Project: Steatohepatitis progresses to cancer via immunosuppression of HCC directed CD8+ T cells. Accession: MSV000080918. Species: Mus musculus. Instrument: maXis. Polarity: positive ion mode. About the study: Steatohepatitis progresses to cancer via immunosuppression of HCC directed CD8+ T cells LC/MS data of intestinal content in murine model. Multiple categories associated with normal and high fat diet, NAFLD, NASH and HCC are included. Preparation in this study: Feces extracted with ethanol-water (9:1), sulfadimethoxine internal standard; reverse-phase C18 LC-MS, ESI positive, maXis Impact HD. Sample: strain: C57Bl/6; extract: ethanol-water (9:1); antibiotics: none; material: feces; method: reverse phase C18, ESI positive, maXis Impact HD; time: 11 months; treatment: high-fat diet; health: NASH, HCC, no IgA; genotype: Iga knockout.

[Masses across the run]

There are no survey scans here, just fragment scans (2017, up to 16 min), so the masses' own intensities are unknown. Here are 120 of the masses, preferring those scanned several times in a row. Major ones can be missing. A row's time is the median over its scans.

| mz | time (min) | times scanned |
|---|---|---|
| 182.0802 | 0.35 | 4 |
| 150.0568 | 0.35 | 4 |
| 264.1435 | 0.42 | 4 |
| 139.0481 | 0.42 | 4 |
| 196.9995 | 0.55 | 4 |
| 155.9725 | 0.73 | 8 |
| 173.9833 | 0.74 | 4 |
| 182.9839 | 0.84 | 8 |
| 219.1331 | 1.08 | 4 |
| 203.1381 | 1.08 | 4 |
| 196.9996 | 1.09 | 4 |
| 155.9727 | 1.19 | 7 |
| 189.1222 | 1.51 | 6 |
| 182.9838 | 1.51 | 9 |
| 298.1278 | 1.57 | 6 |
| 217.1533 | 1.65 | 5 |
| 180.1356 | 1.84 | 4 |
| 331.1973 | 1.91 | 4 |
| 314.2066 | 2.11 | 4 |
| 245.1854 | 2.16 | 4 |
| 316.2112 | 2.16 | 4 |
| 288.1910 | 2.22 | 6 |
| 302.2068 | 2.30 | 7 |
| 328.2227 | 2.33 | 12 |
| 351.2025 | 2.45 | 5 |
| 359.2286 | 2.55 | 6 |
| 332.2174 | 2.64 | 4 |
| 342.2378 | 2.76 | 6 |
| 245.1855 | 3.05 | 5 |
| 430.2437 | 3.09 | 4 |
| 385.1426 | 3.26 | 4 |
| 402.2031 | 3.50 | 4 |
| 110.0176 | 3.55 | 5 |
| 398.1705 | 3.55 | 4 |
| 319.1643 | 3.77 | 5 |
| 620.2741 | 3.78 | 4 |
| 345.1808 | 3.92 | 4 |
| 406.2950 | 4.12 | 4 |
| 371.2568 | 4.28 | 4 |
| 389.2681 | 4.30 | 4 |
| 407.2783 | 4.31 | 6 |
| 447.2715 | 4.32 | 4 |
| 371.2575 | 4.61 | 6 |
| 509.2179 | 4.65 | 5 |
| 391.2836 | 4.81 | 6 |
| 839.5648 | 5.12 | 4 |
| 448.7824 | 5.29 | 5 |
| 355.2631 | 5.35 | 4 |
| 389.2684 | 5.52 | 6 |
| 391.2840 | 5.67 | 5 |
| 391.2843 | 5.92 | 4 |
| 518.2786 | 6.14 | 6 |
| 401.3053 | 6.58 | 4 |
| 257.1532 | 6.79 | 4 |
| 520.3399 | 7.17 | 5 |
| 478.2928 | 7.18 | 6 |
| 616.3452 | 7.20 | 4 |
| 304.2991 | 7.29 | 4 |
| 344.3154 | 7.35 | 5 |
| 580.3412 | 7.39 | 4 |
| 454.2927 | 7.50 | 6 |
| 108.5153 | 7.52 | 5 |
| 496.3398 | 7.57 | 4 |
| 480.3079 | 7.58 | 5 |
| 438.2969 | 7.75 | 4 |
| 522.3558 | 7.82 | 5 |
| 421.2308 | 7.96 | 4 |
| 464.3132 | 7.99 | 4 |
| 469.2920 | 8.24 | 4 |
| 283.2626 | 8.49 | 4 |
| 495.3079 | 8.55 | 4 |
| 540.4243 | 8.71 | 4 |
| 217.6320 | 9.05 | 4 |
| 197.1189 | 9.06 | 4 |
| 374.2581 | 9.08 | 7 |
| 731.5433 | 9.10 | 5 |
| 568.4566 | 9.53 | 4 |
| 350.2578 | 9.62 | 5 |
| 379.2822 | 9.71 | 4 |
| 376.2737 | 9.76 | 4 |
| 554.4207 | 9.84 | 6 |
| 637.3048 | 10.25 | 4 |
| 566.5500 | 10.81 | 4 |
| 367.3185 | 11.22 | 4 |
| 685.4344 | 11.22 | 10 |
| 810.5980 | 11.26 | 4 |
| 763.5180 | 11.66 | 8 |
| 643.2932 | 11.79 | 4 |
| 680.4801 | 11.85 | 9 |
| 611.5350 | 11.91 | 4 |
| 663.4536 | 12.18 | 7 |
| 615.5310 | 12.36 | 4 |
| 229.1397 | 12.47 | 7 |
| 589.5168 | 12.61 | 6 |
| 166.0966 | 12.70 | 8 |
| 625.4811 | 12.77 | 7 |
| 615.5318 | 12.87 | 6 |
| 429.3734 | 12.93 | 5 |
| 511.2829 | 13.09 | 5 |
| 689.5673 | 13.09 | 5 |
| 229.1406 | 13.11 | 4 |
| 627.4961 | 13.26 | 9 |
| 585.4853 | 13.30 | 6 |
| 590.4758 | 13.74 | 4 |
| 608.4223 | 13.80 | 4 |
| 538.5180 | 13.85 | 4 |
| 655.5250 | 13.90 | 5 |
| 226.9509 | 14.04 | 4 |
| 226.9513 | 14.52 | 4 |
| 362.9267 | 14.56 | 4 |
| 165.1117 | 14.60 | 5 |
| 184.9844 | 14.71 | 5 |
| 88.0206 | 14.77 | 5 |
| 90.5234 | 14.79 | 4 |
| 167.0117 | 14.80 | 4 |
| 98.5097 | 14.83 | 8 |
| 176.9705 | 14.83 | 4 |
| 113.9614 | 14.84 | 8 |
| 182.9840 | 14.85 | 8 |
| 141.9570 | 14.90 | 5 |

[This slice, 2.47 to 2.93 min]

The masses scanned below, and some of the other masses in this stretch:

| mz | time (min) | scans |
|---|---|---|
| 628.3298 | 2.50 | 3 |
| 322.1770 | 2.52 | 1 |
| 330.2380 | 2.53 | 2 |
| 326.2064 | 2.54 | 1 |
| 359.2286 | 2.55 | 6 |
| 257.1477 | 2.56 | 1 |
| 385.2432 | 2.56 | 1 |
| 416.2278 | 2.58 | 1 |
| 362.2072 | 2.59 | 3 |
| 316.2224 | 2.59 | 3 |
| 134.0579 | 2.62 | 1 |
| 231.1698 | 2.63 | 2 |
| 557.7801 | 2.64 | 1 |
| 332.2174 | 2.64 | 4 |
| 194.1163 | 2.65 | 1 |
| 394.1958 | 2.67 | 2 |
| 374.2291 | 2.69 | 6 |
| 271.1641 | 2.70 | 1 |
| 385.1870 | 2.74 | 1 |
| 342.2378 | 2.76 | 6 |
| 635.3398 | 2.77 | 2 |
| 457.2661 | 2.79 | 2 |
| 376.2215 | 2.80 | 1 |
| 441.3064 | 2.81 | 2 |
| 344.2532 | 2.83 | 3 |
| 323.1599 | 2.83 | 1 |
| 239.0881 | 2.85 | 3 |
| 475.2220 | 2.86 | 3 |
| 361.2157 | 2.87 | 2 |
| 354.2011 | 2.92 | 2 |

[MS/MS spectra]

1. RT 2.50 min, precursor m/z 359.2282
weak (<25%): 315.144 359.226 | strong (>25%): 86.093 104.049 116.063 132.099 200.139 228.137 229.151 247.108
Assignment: Best ion formula, uncertain: C16H31N4O5+.

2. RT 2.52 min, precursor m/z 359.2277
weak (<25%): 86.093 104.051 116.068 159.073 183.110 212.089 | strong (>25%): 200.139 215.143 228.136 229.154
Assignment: Likely formula C16H30N4O5 ([M+H]+, ion C16H31N4O5+). This scan alone may not settle the call. (p = 0.90).
Peak assignments: 229.154: C11H21N2O3+ loss of C5H10N2O2; 212.089: C8H12N4O3+•; 200.139: C9H18N3O2+ loss of C7H13NO3; 183.110: C4H15N4O4+ loss of C12H16O

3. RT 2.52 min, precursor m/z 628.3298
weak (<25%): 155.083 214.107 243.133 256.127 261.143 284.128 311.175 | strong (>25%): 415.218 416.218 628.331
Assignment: Likely formula C27H45N7O10 ([M+H]+, ion C27H46N7O10+). This scan alone may not settle the call. (p = 0.91).
Peak assignments: 628.331: C27H46N7O10+ precursor; 416.218: C22H30N3O5+; 311.175: C19H23N2O2+; 284.128: C17H18NO3+; 243.133: C11H19N2O4+

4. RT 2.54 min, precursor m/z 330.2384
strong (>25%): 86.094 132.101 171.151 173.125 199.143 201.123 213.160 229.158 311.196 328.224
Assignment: Ion formula C16H32N3O4+; adduct and structure open. This scan alone may not settle the call.

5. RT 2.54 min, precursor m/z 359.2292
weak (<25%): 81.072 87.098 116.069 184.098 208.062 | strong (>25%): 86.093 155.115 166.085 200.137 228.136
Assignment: Ion formula C16H31N4O5+; adduct and structure open. This scan alone may not settle the call. Much of the strong signal is not assigned to this ion.

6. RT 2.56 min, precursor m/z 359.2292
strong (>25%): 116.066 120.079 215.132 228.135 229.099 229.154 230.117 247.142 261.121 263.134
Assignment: Likely formula C16H30N4O5 ([M+H]+, ion C16H31N4O5+). This scan alone may not settle the call. (p = 0.72).
Peak assignments: 263.134: C9H19N4O5+ loss of C7H12; 261.121: C9H17N4O5+ loss of C7H14; 230.117: C14H16NO2+; 229.154: C11H21N2O3+ loss of C5H10N2O2; 228.135: C10H18N3O3+ loss of C6H13NO2; 215.132: C14H17NO+•
Ranked candidates for C16H30N4O5 [M+H]+: Asn-Ile-Ile, CCC(C)C(NC(=O)C(NC(=O)C(N)CC(N)=O)C(C)CC)C(=O)O (0.11); Ile-Asn-Ile, CCC(C)C(N)C(=O)NC(CC(N)=O)C(=O)NC(C(=O)O)C(C)CC (0.11); Leu-Asn-Ile, CCC(C)C(NC(=O)C(CC(N)=O)NC(=O)C(N)CC(C)C)C(=O)O (0.10); Ile-Asn-Leu, CCC(C)C(N)C(=O)NC(CC(N)=O)C(=O)NC(CC(C)C)C(=O)O (0.05); Leu-Asn-Leu, CC(C)CC(N)C(=O)NC(CC(N)=O)C(=O)NC(CC(C)C)C(=O)O (0.05); something else (0.58)

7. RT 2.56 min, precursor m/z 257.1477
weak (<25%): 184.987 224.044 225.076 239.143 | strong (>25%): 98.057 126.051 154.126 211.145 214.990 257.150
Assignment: Best ion formula, uncertain: C12H21N2O4+. This scan alone may not settle the call. Much of the strong signal is not assigned to this ion.

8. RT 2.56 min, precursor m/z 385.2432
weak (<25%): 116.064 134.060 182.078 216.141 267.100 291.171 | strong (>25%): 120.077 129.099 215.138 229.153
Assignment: Likely formula C18H32N4O5 ([M+H]+, ion C18H33N4O5+). This scan alone may not settle the call. (p = 0.87).
Peak assignments: 291.171: C16H23N2O3+; 229.153: C11H21N2O3+ loss of C7H12N2O2; 215.138: C10H19N2O3+ loss of C8H14N2O2; 182.078: C4H12N3O5+; 134.060: C8H8NO+; 120.077: C3H10N3O2+

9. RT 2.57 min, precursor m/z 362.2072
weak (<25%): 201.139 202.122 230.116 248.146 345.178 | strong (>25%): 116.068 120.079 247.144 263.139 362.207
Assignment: Tentatively Val-Phe-Pro, CC(C)C(N)C(=O)NC(Cc1ccccc1)C(=O)N1CCCC1C(=O)O or a related isomer (C19H27N3O4, [M+H]+). (p = 0.52). Likely class: Carboxylic acids and derivatives.
Peak assignments: 362.207: C19H28N3O4+ precursor; 345.178: C19H25N2O4+ loss of NH3; 263.139: C14H19N2O3+ loss of C5H9NO; 247.144: C14H19N2O2+ loss of C5H9NO2; 230.116: C14H16NO2+ loss of C5H12N2O2; 202.122: C13H16NO+ loss of C6H12N2O3; 201.139: C13H17N2+ loss of C6H11NO4

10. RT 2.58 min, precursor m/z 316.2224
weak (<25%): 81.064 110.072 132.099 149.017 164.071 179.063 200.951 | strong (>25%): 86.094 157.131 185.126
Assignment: Best ion formula, uncertain: C15H30N3O4+. This scan alone may not settle the call. Much of the strong signal is not assigned to this ion.

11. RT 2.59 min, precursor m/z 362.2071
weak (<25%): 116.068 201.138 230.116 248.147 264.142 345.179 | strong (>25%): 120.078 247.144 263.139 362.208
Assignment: Tentatively Val-Phe-Pro, CC(C)C(N)C(=O)NC(Cc1ccccc1)C(=O)N1CCCC1C(=O)O or a related isomer (C19H27N3O4, [M+H]+). (p = 0.52). Likely class: Carboxylic acids and derivatives.
Peak assignments: 362.208: C19H28N3O4+ precursor; 345.179: C19H25N2O4+ loss of NH3; 263.139: C14H19N2O3+ loss of C5H9NO; 247.144: C14H19N2O2+ loss of C5H9NO2; 230.116: C14H16NO2+ loss of C5H12N2O2; 201.138: C13H17N2+ loss of C6H11NO4

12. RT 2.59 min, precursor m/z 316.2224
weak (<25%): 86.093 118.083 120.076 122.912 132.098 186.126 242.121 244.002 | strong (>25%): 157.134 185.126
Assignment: Likely formula C15H29N3O4 ([M+H]+, ion C15H30N3O4+). Much of the strong signal is not assigned to this ion.

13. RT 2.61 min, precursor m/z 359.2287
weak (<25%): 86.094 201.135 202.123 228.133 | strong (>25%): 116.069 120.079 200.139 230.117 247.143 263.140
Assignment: Best ion formula, uncertain: C16H31N4O5+. (p = 0.59).
Peak assignments: 263.140: C14H19N2O3+; 247.143: C14H19N2O2+; 230.117: C14H16NO2+; 228.133: C10H18N3O3+ loss of C6H13NO2; 202.123: C13H16NO+; 201.135: C8H17N4O2+ loss of C8H14O3; 200.139: C9H18N3O2+ loss of C7H13NO3

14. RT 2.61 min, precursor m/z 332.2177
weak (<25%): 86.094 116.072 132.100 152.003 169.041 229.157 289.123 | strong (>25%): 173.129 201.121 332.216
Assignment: Best ion formula, uncertain: C15H30N3O5+.

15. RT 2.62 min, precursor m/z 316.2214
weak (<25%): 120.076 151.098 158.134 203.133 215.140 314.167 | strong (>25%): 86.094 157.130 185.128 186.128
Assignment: Best ion formula, uncertain: C15H30N3O4+. This scan alone may not settle the call. Much of the strong signal is not assigned to this ion.

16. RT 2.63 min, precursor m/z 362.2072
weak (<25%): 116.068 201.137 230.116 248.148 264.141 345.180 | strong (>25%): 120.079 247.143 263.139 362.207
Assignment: Tentatively Val-Phe-Pro, CC(C)C(N)C(=O)NC(Cc1ccccc1)C(=O)N1CCCC1C(=O)O or a related isomer (C19H27N3O4, [M+H]+). (p = 0.52). Likely class: Carboxylic acids and derivatives.
Peak assignments: 362.207: C19H28N3O4+ precursor; 345.180: C19H25N2O4+ loss of NH3; 263.139: C14H19N2O3+ loss of C5H9NO; 247.143: C14H19N2O2+ loss of C5H9NO2

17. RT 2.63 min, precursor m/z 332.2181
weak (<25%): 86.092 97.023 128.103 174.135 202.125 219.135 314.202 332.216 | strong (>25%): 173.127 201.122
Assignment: Likely formula C15H29N3O5 ([M+H]+, ion C15H30N3O5+). This scan alone may not settle the call. (p = 0.91).
Peak assignments: 332.216: C15H30N3O5+ precursor; 219.135: C9H19N2O4+ loss of C6H11NO; 201.122: C9H17N2O3+ loss of C6H13NO2; 173.127: C8H17N2O2+ loss of C7H13NO3

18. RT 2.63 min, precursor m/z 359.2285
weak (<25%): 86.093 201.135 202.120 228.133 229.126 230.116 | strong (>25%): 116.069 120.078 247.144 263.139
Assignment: Best ion formula, uncertain: C16H31N4O5+. (p = 0.59).
Peak assignments: 263.139: C14H19N2O3+; 247.144: C14H19N2O2+; 230.116: C14H16NO2+; 228.133: C10H18N3O3+ loss of C6H13NO2; 201.135: C8H17N4O2+ loss of C8H14O3

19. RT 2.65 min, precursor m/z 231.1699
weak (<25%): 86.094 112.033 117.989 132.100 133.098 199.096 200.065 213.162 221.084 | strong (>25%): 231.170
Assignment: Best ion formula, uncertain: C11H23N2O3+.

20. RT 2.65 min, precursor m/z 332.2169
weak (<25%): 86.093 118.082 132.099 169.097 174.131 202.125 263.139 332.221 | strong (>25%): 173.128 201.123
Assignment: Likely formula C15H29N3O5 ([M+H]+, ion C15H30N3O5+). This scan alone may not settle the call. (p = 0.91).
Peak assignments: 332.221: C15H30N3O5+ precursor; 201.123: C9H17N2O3+ loss of C6H13NO2; 173.128: C8H17N2O2+ loss of C7H13NO3; 169.097: C8H13N2O2+ loss of C7H17NO3

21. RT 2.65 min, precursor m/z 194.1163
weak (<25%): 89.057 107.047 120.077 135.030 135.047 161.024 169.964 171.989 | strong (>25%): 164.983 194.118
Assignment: Best ion formula, uncertain: C11H16NO2+. This scan alone may not settle the call. Much of the strong signal is not assigned to this ion.

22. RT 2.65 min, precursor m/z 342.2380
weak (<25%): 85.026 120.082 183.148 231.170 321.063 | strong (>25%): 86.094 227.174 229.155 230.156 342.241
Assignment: Likely formula C17H31N3O4 ([M+H]+, ion C17H32N3O4+). This scan alone may not settle the call. (p = 0.75).
Peak assignments: 342.241: C17H32N3O4+ precursor; 231.170: C11H23N2O3+ loss of C6H9NO; 229.155: C11H21N2O3+ loss of C6H11NO; 227.174: C12H23N2O2+ loss of C5H9NO2; 183.148: C10H19N2O+ loss of C7H13NO3; 120.082: C8H10N+
Ranked candidates for C17H31N3O4 [M+H]+: Ile-Ile-Pro, CCC(C)C(N)C(=O)NC(C(=O)N1CCCC1C(=O)O)C(C)CC (0.11); Ile-Leu-Pro, CCC(C)C(N)C(=O)NC(CC(C)C)C(=O)N1CCCC1C(=O)O (0.11); Leu-Leu-Pro, CC(C)CC(N)C(=O)NC(CC(C)C)C(=O)N1CCCC1C(=O)O (0.09); diprotin A, CCC(C)C(N)C(=O)N1CCCC1C(=O)NC(C(=O)O)C(C)CC (0.08); something else (0.61)

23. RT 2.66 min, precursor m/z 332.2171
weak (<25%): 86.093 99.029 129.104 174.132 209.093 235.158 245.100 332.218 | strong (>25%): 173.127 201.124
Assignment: Best ion formula, uncertain: C15H30N3O5+. (p = 0.59).
Peak assignments: 332.218: C15H30N3O5+ precursor; 201.124: C9H17N2O3+ loss of C6H13NO2
Ranked candidates for C15H29N3O5 [M+H]+: Ser-Ile-Ile, CCC(C)C(NC(=O)C(NC(=O)C(N)CO)C(C)CC)C(=O)O (0.14); Ser-Ile-Leu, CCC(C)C(NC(=O)C(N)CO)C(=O)NC(CC(C)C)C(=O)O (0.08); Thr-Val-Leu, CC(C)CC(NC(=O)C(NC(=O)C(N)C(C)O)C(C)C)C(=O)O (0.08); Ser-Leu-Ile, CCC(C)C(NC(=O)C(CC(C)C)NC(=O)C(N)CO)C(=O)O (0.07); Ser-Leu-Leu, CC(C)CC(NC(=O)C(CC(C)C)NC(=O)C(N)CO)C(=O)O (0.07); something else (0.56)

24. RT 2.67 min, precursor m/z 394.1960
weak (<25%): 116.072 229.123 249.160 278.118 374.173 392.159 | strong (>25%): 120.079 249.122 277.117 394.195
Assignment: Tentatively Phe-Glu-Val, CC(C)C(NC(=O)C(CCC(=O)O)NC(=O)C(N)Cc1ccccc1)C(=O)O or a related isomer (C19H27N3O6, [M+H]+). (p = 0.64).
Peak assignments: 394.195: C19H28N3O6+ precursor; 277.117: C14H17N2O4+ loss of C5H11NO2; 249.160: C14H21N2O2+ loss of C5H7NO4; 249.122: C13H17N2O3+ loss of C6H11NO3; 229.123: C15H17O2+ loss of C4H11N3O4; 116.072: C5H10NO2+

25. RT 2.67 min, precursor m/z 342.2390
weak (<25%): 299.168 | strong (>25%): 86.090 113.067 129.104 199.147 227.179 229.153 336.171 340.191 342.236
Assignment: Ion formula C17H32N3O4+; adduct and structure open. This scan alone may not settle the call. Much of the strong signal is not assigned to this ion.

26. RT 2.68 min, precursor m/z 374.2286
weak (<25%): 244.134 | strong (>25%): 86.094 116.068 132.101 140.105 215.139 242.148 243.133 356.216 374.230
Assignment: Best ion formula, uncertain: C17H32N3O6+. (p = 0.68).
Peak assignments: 374.230: C17H32N3O6+ precursor; 356.216: C17H30N3O5+ loss of H2O; 243.133: C11H19N2O4+ loss of C6H13NO2; 242.148: C11H20N3O3+ loss of C6H12O3; 215.139: C10H19N2O3+ loss of C7H13NO3; 132.101: C6H14NO2+
Ranked candidates for C17H31N3O6 [M+H]+: Glu-Leu-Ile, CCC(C)C(NC(=O)C(CC(C)C)NC(=O)C(N)CCC(=O)O)C(=O)O (0.08); Leu-Glu-Leu, CC(C)CC(N)C(=O)NC(CCC(=O)O)C(=O)NC(CC(C)C)C(=O)O (0.07); Glu-Ile-Leu, CCC(C)C(NC(=O)C(N)CCC(=O)O)C(=O)NC(CC(C)C)C(=O)O (0.06); something else (0.79)

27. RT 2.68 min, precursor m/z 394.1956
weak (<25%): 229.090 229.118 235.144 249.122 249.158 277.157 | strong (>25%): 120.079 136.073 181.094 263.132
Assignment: Likely formula C19H27N3O6 ([M+H]+, ion C19H28N3O6+). This scan alone may not settle the call. (p = 0.83).
Peak assignments: 277.157: C18H19N3+•; 263.132: C18H17NO+•; 249.158: C14H21N2O2+ loss of C5H7NO4; 249.122: C13H17N2O3+ loss of C6H11NO3; 235.144: C13H19N2O2+ loss of C6H9NO4; 229.118: C10H17N2O4+ loss of C9H11NO2; 229.090: C17H11N+•

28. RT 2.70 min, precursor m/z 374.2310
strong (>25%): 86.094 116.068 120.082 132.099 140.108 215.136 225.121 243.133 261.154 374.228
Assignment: Fragments with one fitting formula: 140.108 C8H14NO+, 120.082 C8H10N+.

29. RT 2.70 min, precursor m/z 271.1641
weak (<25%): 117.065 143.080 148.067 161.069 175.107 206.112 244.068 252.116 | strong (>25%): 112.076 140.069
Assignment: Ion formula C13H23N2O4+; adduct and structure open. This scan alone may not settle the call. Much of the strong signal is not assigned to this ion.

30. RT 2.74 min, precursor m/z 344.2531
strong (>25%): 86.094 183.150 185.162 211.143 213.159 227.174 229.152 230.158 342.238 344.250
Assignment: Ion formula C17H34N3O4+; adduct and structure open.

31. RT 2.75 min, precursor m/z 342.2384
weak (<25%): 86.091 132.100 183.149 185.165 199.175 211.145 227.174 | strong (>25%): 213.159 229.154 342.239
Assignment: Likely formula C17H31N3O4 ([M+H]+, ion C17H32N3O4+). (p = 0.89).
Peak assignments: 342.239: C17H32N3O4+ precursor; 229.154: C11H21N2O3+ loss of C6H11NO; 227.174: C12H23N2O2+ loss of C5H9NO2; 213.159: C11H21N2O2+ loss of C6H11NO2; 211.145: C11H19N2O2+ loss of C6H13NO2; 185.165: C10H21N2O+ loss of C7H11NO3; 183.149: C10H19N2O+ loss of C7H13NO3

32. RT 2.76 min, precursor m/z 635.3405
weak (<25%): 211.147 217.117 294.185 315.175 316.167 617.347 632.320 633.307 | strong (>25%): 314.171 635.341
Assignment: Best ion formula, uncertain: C30H47N6O9+. This scan alone may not settle the call. (p = 0.73).
Peak assignments: 635.341: C30H47N6O9+ precursor; 314.171: C14H24N3O5+; 294.185: C20H24NO+; 217.117: C9H17N2O4+; 211.147: C16H19+

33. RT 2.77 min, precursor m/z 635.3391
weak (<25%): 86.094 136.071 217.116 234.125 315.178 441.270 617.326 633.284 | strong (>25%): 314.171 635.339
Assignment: Best ion formula, uncertain: C30H47N6O9+. This scan alone may not settle the call. (p = 0.73).
Peak assignments: 635.339: C30H47N6O9+ precursor; 617.326: C30H45N6O8+ loss of H2O; 441.270: C21H37N4O6+ loss of C9H10N2O3; 314.171: C14H24N3O5+

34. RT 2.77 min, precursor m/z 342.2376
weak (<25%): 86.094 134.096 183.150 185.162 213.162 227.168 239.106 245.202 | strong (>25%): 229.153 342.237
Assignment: Likely formula C17H31N3O4 ([M+H]+, ion C17H32N3O4+). (p = 0.83). Likely class: Carboxylic acids and derivatives.
Peak assignments: 342.237: C17H32N3O4+ precursor; 245.202: C16H25N2+; 229.153: C11H21N2O3+ loss of C6H11NO; 227.168: C16H21N+•; 213.162: C16H21+; 183.150: C10H19N2O+ loss of C7H13NO3; 134.096: C9H12N+
Ranked candidates for C17H31N3O4 [M+H]+: diprotin A, CCC(C)C(N)C(=O)N1CCCC1C(=O)NC(C(=O)O)C(C)CC (0.15); Leu-Pro-Ile, CCC(C)C(NC(=O)C1CCCN1C(=O)C(N)CC(C)C)C(=O)O (0.03); something else (0.82)

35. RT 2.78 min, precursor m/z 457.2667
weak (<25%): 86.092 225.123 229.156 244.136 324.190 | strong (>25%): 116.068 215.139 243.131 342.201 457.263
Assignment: Best ion formula, uncertain: C21H37N4O7+. This scan alone may not settle the call. (p = 0.67).
Peak assignments: 457.263: C21H37N4O7+ precursor; 342.201: C16H28N3O5+ loss of C5H9NO2; 324.190: C16H26N3O4+ loss of C5H11NO3; 243.131: C6H19N4O6+; 229.156: C11H21N2O3+; 225.123: C11H17N2O3+; 215.139: C10H19N2O3+

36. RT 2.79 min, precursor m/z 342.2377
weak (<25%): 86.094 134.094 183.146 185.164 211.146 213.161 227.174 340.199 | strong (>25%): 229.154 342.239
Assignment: Likely formula C17H31N3O4 ([M+H]+, ion C17H32N3O4+). (p = 0.83). Likely class: Carboxylic acids and derivatives.
Peak assignments: 342.239: C17H32N3O4+ precursor; 229.154: C11H21N2O3+ loss of C6H11NO; 227.174: C12H23N2O2+ loss of C5H9NO2; 213.161: C11H21N2O2+ loss of C6H11NO2; 185.164: C10H21N2O+ loss of C7H11NO3
Ranked candidates for C17H31N3O4 [M+H]+: diprotin A, CCC(C)C(N)C(=O)N1CCCC1C(=O)NC(C(=O)O)C(C)CC (0.20); Leu-Pro-Ile, CCC(C)C(NC(=O)C1CCCN1C(=O)C(N)CC(C)C)C(=O)O (0.05); Ile-Pro-Leu, CCC(C)C(N)C(=O)N1CCCC1C(=O)NC(CC(C)C)C(=O)O (0.03); something else (0.72)

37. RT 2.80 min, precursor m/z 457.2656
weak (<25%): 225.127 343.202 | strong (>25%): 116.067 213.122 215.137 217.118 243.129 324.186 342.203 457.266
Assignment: Best ion formula, uncertain: C21H37N4O7+. This scan alone may not settle the call. (p = 0.69).
Peak assignments: 457.266: C21H37N4O7+ precursor; 343.202: C20H27N2O3+; 342.203: C16H28N3O5+ loss of C5H9NO2; 243.129: C6H19N4O6+; 225.127: C16H17O+; 217.118: C9H17N2O4+; 215.137: C10H19N2O3+; 213.122: C10H17N2O3+

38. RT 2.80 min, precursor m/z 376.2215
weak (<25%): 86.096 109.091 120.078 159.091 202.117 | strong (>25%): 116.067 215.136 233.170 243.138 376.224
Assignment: Ion formula C20H30N3O4+; adduct and structure open. This scan alone may not settle the call.

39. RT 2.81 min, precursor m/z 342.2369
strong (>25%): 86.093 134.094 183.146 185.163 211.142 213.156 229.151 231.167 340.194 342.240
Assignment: Ion formula C17H32N3O4+; adduct and structure open. This scan alone may not settle the call. Much of the strong signal is not assigned to this ion.

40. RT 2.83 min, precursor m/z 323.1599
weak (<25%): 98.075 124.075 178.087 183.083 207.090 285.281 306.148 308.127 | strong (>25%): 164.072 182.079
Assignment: Likely formula C16H22N2O5 ([M+H]+, ion C16H23N2O5+).

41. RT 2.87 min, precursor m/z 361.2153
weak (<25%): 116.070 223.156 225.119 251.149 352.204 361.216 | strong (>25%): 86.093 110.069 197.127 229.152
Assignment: Fragments with one fitting formula: 116.070 C5H10NO2+.

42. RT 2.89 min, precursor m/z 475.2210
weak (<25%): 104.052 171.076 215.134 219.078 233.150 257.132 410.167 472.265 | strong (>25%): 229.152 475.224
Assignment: Ion formula C20H35N4O7S+; adduct and structure open. This scan alone may not settle the call.

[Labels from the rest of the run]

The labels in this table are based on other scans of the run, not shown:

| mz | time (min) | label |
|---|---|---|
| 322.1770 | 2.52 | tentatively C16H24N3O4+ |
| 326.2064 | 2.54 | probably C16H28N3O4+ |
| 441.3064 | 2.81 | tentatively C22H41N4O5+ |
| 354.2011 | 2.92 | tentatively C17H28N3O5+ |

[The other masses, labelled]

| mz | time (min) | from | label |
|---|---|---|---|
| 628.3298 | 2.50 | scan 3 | probably C27H45N7O10 [M+H]+ |
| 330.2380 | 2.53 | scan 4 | probably C16H32N3O4+ |
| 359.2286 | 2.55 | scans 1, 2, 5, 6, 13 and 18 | probably C16H30N4O5 [M+H]+ |
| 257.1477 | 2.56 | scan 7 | tentatively C12H21N2O4+ (the spectrum may be mixed) |
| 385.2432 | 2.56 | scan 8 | probably C18H32N4O5 [M+H]+ |
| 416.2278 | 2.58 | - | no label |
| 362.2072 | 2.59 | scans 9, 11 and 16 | tentatively Val-Phe-Pro or an isomer, C19H27N3O4 [M+H]+ |
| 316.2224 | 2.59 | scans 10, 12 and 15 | probably C15H29N3O4 [M+H]+ (the spectrum may be mixed) |
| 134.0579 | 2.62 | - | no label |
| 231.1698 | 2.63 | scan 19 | tentatively C11H23N2O3+ |
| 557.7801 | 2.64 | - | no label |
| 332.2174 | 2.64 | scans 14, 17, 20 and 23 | probably C15H29N3O5 [M+H]+ |
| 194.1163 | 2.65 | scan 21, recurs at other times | tentatively C11H16NO2+ (the spectrum may be mixed) (perhaps background, or a peak's tail) |
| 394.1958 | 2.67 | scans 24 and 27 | tentatively Phe-Glu-Val or an isomer, C19H27N3O6 [M+H]+ |
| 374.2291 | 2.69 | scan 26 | tentatively C17H32N3O6+ |
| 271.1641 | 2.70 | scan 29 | probably C13H23N2O4+ (the spectrum may be mixed) |
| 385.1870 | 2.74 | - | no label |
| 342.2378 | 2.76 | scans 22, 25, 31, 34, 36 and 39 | probably C17H31N3O4 [M+H]+ |
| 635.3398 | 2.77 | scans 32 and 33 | tentatively C30H47N6O9+ |
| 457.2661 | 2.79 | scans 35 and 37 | tentatively C21H37N4O7+ |
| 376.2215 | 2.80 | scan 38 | probably C20H30N3O4+ |
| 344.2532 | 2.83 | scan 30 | probably C17H34N3O4+ |
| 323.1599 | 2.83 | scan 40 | probably C16H22N2O5 [M+H]+ |
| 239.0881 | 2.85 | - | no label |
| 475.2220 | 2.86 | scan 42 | probably C20H35N4O7S+ |
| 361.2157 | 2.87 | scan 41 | no label |